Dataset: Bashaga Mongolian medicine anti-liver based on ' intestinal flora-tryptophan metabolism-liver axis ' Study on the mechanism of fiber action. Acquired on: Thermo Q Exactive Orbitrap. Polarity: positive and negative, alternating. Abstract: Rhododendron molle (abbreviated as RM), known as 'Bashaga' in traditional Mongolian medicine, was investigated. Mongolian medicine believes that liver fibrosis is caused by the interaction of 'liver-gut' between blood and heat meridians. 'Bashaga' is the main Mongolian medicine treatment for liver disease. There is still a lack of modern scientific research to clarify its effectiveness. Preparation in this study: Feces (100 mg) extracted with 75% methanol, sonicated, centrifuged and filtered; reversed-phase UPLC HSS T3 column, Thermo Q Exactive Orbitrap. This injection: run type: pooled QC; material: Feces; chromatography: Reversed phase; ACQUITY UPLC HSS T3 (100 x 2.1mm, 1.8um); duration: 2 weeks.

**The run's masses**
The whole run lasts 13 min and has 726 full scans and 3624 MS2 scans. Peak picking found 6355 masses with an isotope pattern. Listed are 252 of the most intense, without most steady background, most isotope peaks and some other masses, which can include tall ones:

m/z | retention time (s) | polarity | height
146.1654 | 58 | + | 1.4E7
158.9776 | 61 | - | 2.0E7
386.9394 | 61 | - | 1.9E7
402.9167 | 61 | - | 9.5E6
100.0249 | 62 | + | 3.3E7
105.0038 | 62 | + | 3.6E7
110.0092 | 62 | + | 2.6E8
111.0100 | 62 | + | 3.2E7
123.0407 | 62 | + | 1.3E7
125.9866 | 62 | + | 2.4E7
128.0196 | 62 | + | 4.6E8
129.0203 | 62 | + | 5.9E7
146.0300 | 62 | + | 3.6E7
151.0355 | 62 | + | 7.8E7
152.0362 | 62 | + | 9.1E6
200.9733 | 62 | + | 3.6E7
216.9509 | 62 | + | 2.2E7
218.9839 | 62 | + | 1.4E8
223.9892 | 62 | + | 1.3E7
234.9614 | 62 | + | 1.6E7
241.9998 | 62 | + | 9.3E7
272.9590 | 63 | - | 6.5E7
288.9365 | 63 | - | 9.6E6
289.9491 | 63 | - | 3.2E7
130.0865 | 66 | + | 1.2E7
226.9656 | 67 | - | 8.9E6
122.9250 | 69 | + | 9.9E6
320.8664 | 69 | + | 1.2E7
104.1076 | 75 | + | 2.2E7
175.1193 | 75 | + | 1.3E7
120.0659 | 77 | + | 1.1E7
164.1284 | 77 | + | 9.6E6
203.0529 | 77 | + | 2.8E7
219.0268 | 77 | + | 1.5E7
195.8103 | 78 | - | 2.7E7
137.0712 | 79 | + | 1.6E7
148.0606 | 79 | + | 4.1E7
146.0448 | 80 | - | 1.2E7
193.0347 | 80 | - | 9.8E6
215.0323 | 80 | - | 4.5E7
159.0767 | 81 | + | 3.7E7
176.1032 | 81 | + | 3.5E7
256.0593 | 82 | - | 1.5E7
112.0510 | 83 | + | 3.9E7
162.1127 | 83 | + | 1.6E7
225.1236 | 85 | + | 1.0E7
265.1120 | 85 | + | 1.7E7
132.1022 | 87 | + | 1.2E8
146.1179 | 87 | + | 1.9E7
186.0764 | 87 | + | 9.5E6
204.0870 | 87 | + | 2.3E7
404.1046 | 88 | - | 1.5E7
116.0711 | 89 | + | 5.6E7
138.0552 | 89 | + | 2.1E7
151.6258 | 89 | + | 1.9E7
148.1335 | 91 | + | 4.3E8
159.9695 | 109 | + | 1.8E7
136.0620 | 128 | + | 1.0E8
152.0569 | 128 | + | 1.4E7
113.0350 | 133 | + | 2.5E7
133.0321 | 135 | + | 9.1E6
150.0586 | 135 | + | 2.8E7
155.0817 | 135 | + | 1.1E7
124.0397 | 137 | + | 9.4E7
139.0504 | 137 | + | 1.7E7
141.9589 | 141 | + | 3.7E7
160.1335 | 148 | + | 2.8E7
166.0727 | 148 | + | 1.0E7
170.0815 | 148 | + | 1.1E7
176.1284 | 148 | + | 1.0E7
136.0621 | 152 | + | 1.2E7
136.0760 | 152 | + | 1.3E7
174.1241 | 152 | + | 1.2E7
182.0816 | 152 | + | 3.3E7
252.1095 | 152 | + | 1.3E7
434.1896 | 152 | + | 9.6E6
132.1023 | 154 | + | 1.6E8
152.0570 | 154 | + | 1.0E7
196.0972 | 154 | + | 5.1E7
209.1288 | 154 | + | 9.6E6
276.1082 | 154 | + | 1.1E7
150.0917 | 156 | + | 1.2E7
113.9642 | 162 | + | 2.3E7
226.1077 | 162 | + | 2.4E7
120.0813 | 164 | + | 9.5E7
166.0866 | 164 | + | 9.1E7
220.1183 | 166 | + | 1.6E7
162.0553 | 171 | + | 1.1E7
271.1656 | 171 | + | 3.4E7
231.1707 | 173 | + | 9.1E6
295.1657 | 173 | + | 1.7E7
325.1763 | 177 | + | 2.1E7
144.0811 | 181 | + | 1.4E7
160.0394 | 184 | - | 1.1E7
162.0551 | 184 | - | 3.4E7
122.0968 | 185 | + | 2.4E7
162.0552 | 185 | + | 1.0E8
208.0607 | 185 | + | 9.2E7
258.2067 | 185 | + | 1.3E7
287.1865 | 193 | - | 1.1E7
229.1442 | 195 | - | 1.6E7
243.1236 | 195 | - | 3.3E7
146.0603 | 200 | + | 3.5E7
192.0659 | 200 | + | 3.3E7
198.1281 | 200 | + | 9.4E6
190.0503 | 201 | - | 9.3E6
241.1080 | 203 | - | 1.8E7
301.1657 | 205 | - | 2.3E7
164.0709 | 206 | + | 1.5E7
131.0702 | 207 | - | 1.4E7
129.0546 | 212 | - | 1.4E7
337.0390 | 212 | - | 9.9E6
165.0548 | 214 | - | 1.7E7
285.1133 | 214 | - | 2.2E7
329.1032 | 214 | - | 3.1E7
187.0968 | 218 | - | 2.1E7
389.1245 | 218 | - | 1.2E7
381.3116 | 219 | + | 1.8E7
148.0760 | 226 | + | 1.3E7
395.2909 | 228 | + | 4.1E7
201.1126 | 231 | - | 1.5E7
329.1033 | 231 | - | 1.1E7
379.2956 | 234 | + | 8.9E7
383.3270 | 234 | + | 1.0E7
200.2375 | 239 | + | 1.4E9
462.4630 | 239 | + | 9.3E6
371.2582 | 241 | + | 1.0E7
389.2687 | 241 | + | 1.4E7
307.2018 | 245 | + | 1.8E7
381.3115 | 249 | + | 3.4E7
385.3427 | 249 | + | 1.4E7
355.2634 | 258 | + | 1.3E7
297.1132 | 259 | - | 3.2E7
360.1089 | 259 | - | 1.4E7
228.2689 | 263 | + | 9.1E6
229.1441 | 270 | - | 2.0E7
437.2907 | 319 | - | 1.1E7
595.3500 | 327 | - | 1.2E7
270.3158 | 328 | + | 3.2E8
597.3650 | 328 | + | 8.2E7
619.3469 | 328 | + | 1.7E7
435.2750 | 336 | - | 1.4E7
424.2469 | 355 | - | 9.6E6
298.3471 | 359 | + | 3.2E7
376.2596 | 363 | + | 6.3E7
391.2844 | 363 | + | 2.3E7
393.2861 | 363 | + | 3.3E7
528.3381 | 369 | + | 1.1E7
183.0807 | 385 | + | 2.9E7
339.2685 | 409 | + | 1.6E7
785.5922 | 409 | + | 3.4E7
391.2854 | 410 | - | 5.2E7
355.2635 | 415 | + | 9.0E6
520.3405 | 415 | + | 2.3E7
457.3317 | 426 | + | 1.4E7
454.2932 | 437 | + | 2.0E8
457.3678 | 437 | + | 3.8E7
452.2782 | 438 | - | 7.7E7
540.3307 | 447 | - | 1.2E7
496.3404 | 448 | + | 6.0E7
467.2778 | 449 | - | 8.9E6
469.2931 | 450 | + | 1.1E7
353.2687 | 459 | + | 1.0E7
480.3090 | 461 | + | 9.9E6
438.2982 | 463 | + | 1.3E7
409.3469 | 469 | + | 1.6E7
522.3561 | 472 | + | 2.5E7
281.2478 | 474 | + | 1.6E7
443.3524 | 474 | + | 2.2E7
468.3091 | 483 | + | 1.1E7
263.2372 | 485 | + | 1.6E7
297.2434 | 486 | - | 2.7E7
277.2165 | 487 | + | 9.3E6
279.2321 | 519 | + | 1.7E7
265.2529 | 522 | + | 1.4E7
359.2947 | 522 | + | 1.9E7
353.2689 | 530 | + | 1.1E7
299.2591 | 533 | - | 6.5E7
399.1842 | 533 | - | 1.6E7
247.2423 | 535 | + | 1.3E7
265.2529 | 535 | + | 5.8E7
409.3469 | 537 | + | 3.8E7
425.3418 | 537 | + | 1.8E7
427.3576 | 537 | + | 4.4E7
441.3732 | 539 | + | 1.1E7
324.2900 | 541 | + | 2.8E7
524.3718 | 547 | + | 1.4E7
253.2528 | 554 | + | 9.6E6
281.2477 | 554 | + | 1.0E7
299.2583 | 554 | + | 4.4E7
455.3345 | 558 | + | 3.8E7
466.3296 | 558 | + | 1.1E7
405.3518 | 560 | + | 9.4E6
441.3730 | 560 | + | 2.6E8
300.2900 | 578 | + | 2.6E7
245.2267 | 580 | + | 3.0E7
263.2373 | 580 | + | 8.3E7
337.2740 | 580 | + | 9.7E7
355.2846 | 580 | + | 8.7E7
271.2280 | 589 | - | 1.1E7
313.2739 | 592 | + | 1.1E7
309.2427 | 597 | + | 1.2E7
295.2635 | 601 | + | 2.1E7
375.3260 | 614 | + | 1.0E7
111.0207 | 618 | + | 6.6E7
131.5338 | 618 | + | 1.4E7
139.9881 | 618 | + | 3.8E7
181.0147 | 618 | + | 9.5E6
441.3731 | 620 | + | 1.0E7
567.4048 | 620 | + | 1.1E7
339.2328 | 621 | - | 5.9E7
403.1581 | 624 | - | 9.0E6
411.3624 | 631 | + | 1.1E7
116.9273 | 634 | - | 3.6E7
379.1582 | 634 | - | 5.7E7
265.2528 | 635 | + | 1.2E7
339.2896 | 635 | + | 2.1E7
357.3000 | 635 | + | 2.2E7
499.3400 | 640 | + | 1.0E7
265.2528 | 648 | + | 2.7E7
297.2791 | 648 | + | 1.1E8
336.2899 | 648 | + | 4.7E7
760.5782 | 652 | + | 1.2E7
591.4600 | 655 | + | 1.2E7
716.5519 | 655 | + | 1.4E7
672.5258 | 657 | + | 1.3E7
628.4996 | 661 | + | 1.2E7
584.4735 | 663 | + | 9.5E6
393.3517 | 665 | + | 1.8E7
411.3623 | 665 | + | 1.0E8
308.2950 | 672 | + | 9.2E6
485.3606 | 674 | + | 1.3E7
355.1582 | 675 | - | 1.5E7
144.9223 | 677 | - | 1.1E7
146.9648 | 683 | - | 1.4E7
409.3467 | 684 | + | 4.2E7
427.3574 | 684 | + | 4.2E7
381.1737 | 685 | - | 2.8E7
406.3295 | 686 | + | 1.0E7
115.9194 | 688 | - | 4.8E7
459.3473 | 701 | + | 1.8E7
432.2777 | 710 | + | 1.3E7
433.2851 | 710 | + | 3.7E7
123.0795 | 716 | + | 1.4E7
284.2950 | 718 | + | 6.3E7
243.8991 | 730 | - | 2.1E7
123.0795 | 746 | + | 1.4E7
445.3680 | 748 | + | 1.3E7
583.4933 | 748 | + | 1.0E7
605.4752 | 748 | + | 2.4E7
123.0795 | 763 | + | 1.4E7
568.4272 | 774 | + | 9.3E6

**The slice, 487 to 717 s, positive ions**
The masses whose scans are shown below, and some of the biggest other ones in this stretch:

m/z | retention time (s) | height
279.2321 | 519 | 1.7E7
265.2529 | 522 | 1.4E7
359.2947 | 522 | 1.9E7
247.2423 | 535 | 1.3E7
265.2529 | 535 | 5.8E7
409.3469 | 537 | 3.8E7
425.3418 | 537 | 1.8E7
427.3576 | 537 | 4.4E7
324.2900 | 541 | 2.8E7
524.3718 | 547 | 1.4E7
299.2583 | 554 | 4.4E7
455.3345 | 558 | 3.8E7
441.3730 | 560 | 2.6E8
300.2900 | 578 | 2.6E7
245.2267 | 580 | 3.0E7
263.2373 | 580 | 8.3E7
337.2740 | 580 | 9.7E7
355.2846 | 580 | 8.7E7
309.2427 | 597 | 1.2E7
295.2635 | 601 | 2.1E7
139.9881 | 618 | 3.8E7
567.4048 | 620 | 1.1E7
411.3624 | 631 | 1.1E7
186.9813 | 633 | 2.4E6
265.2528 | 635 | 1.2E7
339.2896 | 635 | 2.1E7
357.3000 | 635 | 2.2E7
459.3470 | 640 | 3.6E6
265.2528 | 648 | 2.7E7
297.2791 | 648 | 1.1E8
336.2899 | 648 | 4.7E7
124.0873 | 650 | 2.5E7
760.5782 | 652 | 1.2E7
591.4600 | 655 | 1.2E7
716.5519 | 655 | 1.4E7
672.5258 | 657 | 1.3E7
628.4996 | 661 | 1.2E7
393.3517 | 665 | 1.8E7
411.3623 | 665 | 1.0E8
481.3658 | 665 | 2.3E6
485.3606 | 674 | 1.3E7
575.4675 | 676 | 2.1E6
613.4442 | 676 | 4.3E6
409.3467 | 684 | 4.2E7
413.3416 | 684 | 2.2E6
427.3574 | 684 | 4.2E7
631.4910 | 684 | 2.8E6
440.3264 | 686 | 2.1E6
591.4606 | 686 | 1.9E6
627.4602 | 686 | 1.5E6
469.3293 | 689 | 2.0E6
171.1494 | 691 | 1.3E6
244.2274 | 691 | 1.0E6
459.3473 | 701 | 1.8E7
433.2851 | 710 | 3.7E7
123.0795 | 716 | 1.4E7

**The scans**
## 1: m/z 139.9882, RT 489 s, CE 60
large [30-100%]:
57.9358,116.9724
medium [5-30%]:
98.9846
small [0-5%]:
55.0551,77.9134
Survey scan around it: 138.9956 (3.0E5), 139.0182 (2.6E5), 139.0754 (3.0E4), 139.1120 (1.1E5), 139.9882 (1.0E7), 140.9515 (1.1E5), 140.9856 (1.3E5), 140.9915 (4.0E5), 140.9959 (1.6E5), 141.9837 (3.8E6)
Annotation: Reads as inorganic or metal-containing ion.

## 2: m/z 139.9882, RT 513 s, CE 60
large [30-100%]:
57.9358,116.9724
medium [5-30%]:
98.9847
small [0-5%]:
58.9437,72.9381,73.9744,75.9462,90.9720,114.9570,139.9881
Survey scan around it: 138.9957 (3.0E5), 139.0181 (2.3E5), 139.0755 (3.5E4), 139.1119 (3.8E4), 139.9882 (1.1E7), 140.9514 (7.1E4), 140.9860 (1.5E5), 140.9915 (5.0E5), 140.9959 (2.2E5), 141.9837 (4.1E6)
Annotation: Reads as inorganic or metal-containing ion.

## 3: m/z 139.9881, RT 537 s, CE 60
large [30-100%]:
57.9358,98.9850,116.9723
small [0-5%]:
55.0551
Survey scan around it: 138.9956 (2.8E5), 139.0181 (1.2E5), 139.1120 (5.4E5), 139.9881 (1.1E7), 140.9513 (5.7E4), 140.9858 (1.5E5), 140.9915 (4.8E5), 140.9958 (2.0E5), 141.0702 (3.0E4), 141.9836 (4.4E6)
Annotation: Reads as inorganic or metal-containing ion.

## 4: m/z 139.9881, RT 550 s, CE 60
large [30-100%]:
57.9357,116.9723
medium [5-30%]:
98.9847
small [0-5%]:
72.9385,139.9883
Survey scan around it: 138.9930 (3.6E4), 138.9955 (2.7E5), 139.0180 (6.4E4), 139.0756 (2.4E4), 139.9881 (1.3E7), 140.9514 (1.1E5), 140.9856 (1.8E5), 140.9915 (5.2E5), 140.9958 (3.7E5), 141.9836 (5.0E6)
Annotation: Reads as inorganic or metal-containing ion.

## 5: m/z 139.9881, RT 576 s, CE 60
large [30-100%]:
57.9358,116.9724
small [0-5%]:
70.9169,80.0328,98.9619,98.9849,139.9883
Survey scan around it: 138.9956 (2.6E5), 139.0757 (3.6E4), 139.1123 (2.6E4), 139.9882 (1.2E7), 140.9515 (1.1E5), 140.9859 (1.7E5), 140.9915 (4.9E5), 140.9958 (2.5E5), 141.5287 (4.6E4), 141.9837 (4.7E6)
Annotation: Reads as inorganic or metal-containing ion.

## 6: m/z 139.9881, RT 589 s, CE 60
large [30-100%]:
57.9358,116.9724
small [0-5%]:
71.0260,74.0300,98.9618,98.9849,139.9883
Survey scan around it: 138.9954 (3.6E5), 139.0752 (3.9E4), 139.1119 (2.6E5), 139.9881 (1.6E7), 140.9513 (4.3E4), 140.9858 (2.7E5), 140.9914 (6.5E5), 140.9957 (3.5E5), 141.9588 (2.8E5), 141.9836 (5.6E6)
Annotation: Reads as inorganic or metal-containing ion.

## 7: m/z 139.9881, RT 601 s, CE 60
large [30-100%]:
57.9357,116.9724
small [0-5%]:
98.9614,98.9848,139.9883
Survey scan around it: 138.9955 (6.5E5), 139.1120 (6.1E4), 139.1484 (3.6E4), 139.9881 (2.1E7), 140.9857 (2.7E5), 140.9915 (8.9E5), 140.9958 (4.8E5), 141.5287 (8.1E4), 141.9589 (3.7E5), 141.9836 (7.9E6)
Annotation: Reads as inorganic or metal-containing ion.

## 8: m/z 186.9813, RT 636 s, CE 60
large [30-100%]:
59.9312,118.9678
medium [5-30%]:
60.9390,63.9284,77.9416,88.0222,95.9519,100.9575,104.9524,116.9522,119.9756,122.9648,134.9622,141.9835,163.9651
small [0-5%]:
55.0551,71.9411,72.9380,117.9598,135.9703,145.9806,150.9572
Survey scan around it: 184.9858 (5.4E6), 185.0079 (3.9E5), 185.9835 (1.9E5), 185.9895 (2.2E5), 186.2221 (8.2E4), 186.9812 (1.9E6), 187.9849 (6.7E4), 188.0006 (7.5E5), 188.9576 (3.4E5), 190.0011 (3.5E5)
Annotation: Reads as inorganic or metal-containing ion.

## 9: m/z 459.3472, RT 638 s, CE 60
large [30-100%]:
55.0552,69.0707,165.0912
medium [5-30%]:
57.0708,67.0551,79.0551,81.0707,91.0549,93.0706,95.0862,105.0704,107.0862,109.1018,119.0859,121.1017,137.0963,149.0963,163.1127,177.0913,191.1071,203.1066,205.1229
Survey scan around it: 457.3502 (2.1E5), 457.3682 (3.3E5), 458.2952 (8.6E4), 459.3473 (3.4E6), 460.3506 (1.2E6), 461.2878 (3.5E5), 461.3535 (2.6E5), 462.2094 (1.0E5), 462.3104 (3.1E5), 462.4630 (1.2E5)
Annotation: The ion is C29H47O4+. This scan alone may not settle the call.
Peaks: m/z 55.0552 C4H7+ | m/z 57.0708 C4H9+ | m/z 67.0551 C5H7+ | m/z 69.0707 C5H9+ | m/z 79.0551 C6H7+ | m/z 81.0707 C6H9+ | m/z 91.0549 C7H7+ | m/z 93.0706 C7H9+ | m/z 95.0862 C7H11+ | m/z 105.0704 C8H9+ | m/z 107.0862 C8H11+ | m/z 109.1018 C8H13+ | m/z 119.0859 C9H11+ | m/z 121.1017 C9H13+ | m/z 137.0963 C9H13O+ | m/z 149.0963 C10H13O+ | m/z 163.1127 C11H15O+ | m/z 165.0912 C10H13O2+ | m/z 177.0913 C11H13O2+ | m/z 191.1071 C12H15O2+ | m/z 205.1229 C13H17O2+

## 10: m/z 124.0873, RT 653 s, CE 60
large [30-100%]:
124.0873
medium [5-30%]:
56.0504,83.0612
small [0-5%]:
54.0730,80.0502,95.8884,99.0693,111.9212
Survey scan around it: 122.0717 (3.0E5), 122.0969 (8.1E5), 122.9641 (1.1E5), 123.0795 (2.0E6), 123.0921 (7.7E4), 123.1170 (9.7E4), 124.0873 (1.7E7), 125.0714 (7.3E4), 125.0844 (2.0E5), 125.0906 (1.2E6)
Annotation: Tentative composition C6H10N3+.
Peaks: m/z 56.0504 C3H6N+ | m/z 80.0502 C5H6N+ | m/z 83.0612 C4H7N2+ | m/z 124.0873 C6H10N3+ precursor

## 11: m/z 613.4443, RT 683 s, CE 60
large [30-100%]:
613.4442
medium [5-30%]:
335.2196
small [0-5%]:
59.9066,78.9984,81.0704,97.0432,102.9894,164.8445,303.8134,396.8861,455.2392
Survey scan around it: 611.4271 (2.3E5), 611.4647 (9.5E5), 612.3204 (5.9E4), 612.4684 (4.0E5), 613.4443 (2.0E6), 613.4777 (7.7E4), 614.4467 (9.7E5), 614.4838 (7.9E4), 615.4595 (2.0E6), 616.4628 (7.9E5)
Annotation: Tentative composition C36H62NaO6+. This scan alone may not settle the call.

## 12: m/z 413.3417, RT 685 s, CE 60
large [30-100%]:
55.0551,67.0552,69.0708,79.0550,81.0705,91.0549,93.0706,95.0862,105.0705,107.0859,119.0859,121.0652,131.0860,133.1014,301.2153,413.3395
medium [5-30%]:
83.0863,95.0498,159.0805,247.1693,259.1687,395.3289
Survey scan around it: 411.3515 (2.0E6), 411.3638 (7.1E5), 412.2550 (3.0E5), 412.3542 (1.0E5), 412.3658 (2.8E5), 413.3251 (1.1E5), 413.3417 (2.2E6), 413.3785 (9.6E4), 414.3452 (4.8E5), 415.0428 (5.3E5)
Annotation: Fragments with one fitting formula: 131.0860 C10H11+, 121.0652 C8H9O+, 119.0859 C9H11+, 107.0859 C8H11+, 105.0705 C8H9+, 95.0862 C7H11+, 95.0498 C6H7O+, 93.0706 C7H9+, 91.0549 C7H7+, 83.0863 C6H11+, 81.0705 C6H9+, 79.0550 C6H7+. Often a marker: 91.0549 (benzyl or tropylium); isomers are possible. Formula: undetermined. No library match.

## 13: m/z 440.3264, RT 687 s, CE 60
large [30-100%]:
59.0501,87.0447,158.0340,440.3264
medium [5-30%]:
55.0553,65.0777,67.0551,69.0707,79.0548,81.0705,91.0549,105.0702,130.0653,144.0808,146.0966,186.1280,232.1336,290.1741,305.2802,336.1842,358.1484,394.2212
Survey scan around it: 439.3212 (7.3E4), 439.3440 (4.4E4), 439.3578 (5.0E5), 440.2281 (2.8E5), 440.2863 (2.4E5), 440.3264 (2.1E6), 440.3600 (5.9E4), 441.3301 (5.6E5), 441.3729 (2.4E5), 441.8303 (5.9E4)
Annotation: Fragments with one fitting formula: 105.0702 C8H9+, 91.0549 C7H7+, 87.0447 C4H7O2+, 81.0705 C6H9+, 79.0548 C6H7+, 69.0707 C5H9+, 67.0551 C5H7+. Often a marker: 91.0549 (benzyl or tropylium); isomers are possible. Formula: undetermined. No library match.

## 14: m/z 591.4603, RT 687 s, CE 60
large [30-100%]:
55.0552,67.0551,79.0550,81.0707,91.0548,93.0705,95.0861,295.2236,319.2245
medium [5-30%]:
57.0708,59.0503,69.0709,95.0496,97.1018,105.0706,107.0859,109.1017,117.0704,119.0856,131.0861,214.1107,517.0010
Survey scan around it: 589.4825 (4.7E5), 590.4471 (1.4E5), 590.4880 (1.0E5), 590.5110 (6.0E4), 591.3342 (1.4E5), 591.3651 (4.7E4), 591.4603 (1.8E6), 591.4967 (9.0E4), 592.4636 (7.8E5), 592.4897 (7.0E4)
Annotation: Tentative composition C34H64NaO6+. This scan alone may not settle the call.
Peaks: m/z 55.0552 C4H7+ | m/z 57.0708 C4H9+ | m/z 59.0503 C3H7O+ | m/z 67.0551 C5H7+ | m/z 69.0709 C5H9+ | m/z 79.0550 C6H7+ | m/z 81.0707 C6H9+ | m/z 91.0548 C7H7+ | m/z 93.0705 C7H9+ | m/z 95.0496 C6H7O+ | m/z 95.0861 C7H11+ | m/z 97.1018 C7H13+ | m/z 105.0706 C8H9+ | m/z 107.0859 C8H11+ | m/z 109.1017 C8H13+ | m/z 117.0704 C9H9+ | m/z 119.0856 C9H11+ | m/z 131.0861 C10H11+

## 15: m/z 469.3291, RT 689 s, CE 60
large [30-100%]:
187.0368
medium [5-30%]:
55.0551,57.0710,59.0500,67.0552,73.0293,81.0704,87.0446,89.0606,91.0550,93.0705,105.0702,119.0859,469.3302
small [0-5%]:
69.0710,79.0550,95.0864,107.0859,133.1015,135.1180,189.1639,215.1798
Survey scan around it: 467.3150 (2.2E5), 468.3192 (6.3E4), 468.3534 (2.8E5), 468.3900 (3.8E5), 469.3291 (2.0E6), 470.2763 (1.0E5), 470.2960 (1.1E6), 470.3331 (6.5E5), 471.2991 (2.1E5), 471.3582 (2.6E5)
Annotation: Fragments with one fitting formula: 119.0859 C9H11+, 105.0702 C8H9+, 93.0705 C7H9+, 91.0550 C7H7+, 89.0606 C4H9O2+, 87.0446 C4H7O2+, 81.0704 C6H9+, 73.0293 C3H5O2+, 59.0500 C3H7O+. Formula: undetermined. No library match.

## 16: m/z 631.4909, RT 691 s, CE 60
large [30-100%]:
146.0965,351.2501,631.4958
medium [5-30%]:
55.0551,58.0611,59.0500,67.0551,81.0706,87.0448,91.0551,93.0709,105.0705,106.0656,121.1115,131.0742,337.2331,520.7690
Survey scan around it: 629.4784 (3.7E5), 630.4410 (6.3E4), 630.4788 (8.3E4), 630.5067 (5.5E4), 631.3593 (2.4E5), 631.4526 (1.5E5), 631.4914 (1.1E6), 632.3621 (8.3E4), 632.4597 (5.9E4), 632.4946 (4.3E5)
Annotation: Fragments with one fitting formula: 106.0656 C7H8N+, 105.0705 C8H9+, 93.0709 C7H9+, 91.0551 C7H7+, 87.0448 C4H7O2+, 81.0706 C6H9+, 67.0551 C5H7+. Often a marker: 91.0551 (benzyl or tropylium); isomers are possible. Formula: undetermined. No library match.

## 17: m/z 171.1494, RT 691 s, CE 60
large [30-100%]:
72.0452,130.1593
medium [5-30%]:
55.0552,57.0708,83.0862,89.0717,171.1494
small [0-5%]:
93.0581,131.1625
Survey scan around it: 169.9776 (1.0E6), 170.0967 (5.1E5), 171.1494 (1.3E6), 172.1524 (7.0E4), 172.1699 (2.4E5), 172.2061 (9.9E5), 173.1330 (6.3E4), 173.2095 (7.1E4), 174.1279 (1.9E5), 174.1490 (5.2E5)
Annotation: Tentatively 3-Cyclohexyl-1,1-dimethylurea, CN(C)C(=O)NC1CCCCC1 (C9H18N2O, [M+H]+).
Peaks: m/z 55.0552 C4H7+ | m/z 57.0708 C4H9+ | m/z 72.0452 C3H6NO+ | m/z 83.0862 C6H11+ | m/z 89.0717 C3H9N2O+ | m/z 171.1494 C9H19N2O+ precursor
Possible structures for C9H18N2O [M+H]+ (probability): 52% 3-Cyclohexyl-1,1-dimethylurea, CN(C)C(=O)NC1CCCCC1 | 48% other

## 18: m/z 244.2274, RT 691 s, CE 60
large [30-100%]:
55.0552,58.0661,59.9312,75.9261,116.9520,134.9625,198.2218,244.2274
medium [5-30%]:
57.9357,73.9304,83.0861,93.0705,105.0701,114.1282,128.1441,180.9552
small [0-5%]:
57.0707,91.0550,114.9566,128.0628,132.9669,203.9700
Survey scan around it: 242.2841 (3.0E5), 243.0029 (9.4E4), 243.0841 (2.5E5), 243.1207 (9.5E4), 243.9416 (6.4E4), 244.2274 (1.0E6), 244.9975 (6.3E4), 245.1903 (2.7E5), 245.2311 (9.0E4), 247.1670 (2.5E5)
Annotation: Ion C14H30NO2+, likely [M+H]+ of C14H29NO2; structure open.
Peaks: m/z 55.0552 C4H7+ | m/z 57.0707 C4H9+ | m/z 58.0661 C3H8N+ | m/z 83.0861 C6H11+ | m/z 91.0550 C7H7+ | m/z 93.0705 C7H9+ | m/z 105.0701 C8H9+ | m/z 114.1282 C7H16N+ | m/z 128.1441 C8H18N+ | m/z 198.2218 C13H28N+ | m/z 244.2274 C14H30NO2+ precursor
Possible structures for C14H29NO2 [M+H]+ (probability): 5% CCCCCCCNC(CCCCC)C(=O)O (in silico) | 5% CCCCCCNC(CCCCCC)C(=O)O (in silico) | 90% other

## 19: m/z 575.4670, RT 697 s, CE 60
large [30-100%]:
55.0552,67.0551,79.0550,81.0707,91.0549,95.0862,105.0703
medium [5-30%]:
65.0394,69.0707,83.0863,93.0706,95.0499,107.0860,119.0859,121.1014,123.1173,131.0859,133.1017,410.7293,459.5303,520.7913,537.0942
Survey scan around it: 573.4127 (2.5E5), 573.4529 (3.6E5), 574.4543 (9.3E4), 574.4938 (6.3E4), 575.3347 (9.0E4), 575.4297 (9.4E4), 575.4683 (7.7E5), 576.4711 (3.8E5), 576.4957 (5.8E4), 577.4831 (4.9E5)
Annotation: Tentative composition C36H63O5+.
Peaks: m/z 55.0552 C4H7+ | m/z 65.0394 C5H5+ | m/z 67.0551 C5H7+ | m/z 69.0707 C5H9+ | m/z 79.0550 C6H7+ | m/z 81.0707 C6H9+ | m/z 83.0863 C6H11+ | m/z 91.0549 C7H7+ | m/z 93.0706 C7H9+ | m/z 95.0499 C6H7O+ | m/z 95.0862 C7H11+ | m/z 105.0703 C8H9+ | m/z 107.0860 C8H11+ | m/z 119.0859 C9H11+ | m/z 121.1014 C9H13+ | m/z 123.1173 C9H15+ | m/z 131.0859 C10H11+ | m/z 133.1017 C10H13+

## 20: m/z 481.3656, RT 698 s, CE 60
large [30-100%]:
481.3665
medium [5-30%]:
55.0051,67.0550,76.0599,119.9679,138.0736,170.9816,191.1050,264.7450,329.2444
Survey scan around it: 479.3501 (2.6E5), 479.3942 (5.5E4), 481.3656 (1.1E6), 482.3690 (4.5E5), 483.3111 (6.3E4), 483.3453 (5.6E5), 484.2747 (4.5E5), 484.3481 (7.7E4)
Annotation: Tentative composition C30H50NaO3+. This scan alone may not settle the call.

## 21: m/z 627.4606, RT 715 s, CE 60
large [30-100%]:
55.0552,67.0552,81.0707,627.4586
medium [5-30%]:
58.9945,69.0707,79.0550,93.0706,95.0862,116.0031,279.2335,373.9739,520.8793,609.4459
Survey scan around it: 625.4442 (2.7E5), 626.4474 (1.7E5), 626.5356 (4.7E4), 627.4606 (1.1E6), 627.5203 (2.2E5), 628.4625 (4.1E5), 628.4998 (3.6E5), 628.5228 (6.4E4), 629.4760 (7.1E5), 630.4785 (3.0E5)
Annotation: Fragments with one fitting formula: 95.0862 C7H11+, 93.0706 C7H9+, 81.0707 C6H9+, 79.0550 C6H7+, 69.0707 C5H9+. Formula: undetermined. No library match.

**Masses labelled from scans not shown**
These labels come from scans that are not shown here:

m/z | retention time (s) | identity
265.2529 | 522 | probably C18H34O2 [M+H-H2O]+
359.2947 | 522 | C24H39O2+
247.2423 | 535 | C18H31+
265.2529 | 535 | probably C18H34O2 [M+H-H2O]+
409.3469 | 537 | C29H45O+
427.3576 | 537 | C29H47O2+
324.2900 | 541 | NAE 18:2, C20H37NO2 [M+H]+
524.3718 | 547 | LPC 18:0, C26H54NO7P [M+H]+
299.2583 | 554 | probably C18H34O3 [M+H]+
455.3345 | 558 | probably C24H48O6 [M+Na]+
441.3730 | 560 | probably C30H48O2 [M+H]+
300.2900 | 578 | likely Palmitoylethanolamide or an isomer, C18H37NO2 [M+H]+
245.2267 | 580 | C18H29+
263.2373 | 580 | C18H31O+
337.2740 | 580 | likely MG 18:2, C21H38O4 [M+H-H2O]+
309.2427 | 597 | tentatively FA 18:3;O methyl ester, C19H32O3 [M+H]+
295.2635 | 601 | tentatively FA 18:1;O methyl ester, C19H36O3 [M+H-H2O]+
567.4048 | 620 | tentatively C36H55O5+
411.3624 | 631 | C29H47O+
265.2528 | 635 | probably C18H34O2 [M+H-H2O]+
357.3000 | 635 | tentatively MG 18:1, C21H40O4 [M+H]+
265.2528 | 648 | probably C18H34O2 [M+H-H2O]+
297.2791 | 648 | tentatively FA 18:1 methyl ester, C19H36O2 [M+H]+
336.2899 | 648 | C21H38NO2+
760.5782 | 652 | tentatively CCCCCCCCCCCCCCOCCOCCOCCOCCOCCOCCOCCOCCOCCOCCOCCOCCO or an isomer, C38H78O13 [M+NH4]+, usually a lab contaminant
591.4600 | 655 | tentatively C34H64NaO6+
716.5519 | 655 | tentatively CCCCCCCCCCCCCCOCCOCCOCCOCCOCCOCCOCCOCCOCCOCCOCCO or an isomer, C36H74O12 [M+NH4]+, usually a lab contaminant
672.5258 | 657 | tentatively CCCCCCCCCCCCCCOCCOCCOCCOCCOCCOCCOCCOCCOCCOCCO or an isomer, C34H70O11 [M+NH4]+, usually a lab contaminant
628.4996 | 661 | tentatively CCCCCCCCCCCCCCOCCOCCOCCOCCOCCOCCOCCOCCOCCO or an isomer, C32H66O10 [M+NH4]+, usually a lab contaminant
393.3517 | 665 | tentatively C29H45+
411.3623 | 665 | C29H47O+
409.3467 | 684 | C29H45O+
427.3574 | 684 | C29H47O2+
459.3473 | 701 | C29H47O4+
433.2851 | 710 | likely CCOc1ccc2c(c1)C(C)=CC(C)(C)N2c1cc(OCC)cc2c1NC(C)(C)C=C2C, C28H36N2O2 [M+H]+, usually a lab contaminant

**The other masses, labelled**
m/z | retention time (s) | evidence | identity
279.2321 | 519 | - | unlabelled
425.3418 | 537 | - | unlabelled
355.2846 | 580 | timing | probably [M+H]+ of the molecule that gives 337.2740 (likely MG 18:2)
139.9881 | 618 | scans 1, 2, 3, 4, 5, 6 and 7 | probably an inorganic or metal-containing ion
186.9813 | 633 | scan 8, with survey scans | probably an isotope peak of 184.9858
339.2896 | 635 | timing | probably [M+H-H2O]+ of the molecule that gives 357.3000 (tentatively MG 18:1)
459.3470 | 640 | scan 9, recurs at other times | probably C29H47O4+ (perhaps background, or a peak's tail)
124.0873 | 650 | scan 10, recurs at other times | tentatively C6H10N3+ (perhaps background, or a peak's tail)
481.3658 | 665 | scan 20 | tentatively C30H50NaO3+
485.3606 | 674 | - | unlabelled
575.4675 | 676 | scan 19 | tentatively C36H63O5+
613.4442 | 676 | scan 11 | tentatively C36H62NaO6+
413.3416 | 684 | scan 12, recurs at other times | unlabelled (perhaps background, or a peak's tail)
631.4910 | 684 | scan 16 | unlabelled
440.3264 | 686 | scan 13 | unlabelled
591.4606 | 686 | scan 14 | tentatively C34H64NaO6+
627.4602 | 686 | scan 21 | unlabelled
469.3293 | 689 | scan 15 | unlabelled
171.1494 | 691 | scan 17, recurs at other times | tentatively 3-Cyclohexyl-1,1-dimethylurea, C9H18N2O [M+H]+ (perhaps background, or a peak's tail)
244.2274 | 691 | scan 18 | probably C14H29NO2 [M+H]+
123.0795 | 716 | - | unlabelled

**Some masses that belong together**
- At 580 s, 2 masses probably come from one molecule, likely MG 18:2 (C21H38O4): 337.2740 [M+H-H2O]+ and 355.2846 [M+H]+.
- At 635 s, 2 masses probably come from one molecule, tentatively MG 18:1 (C21H40O4): 357.3000 [M+H]+ and 339.2896 [M+H-H2O]+.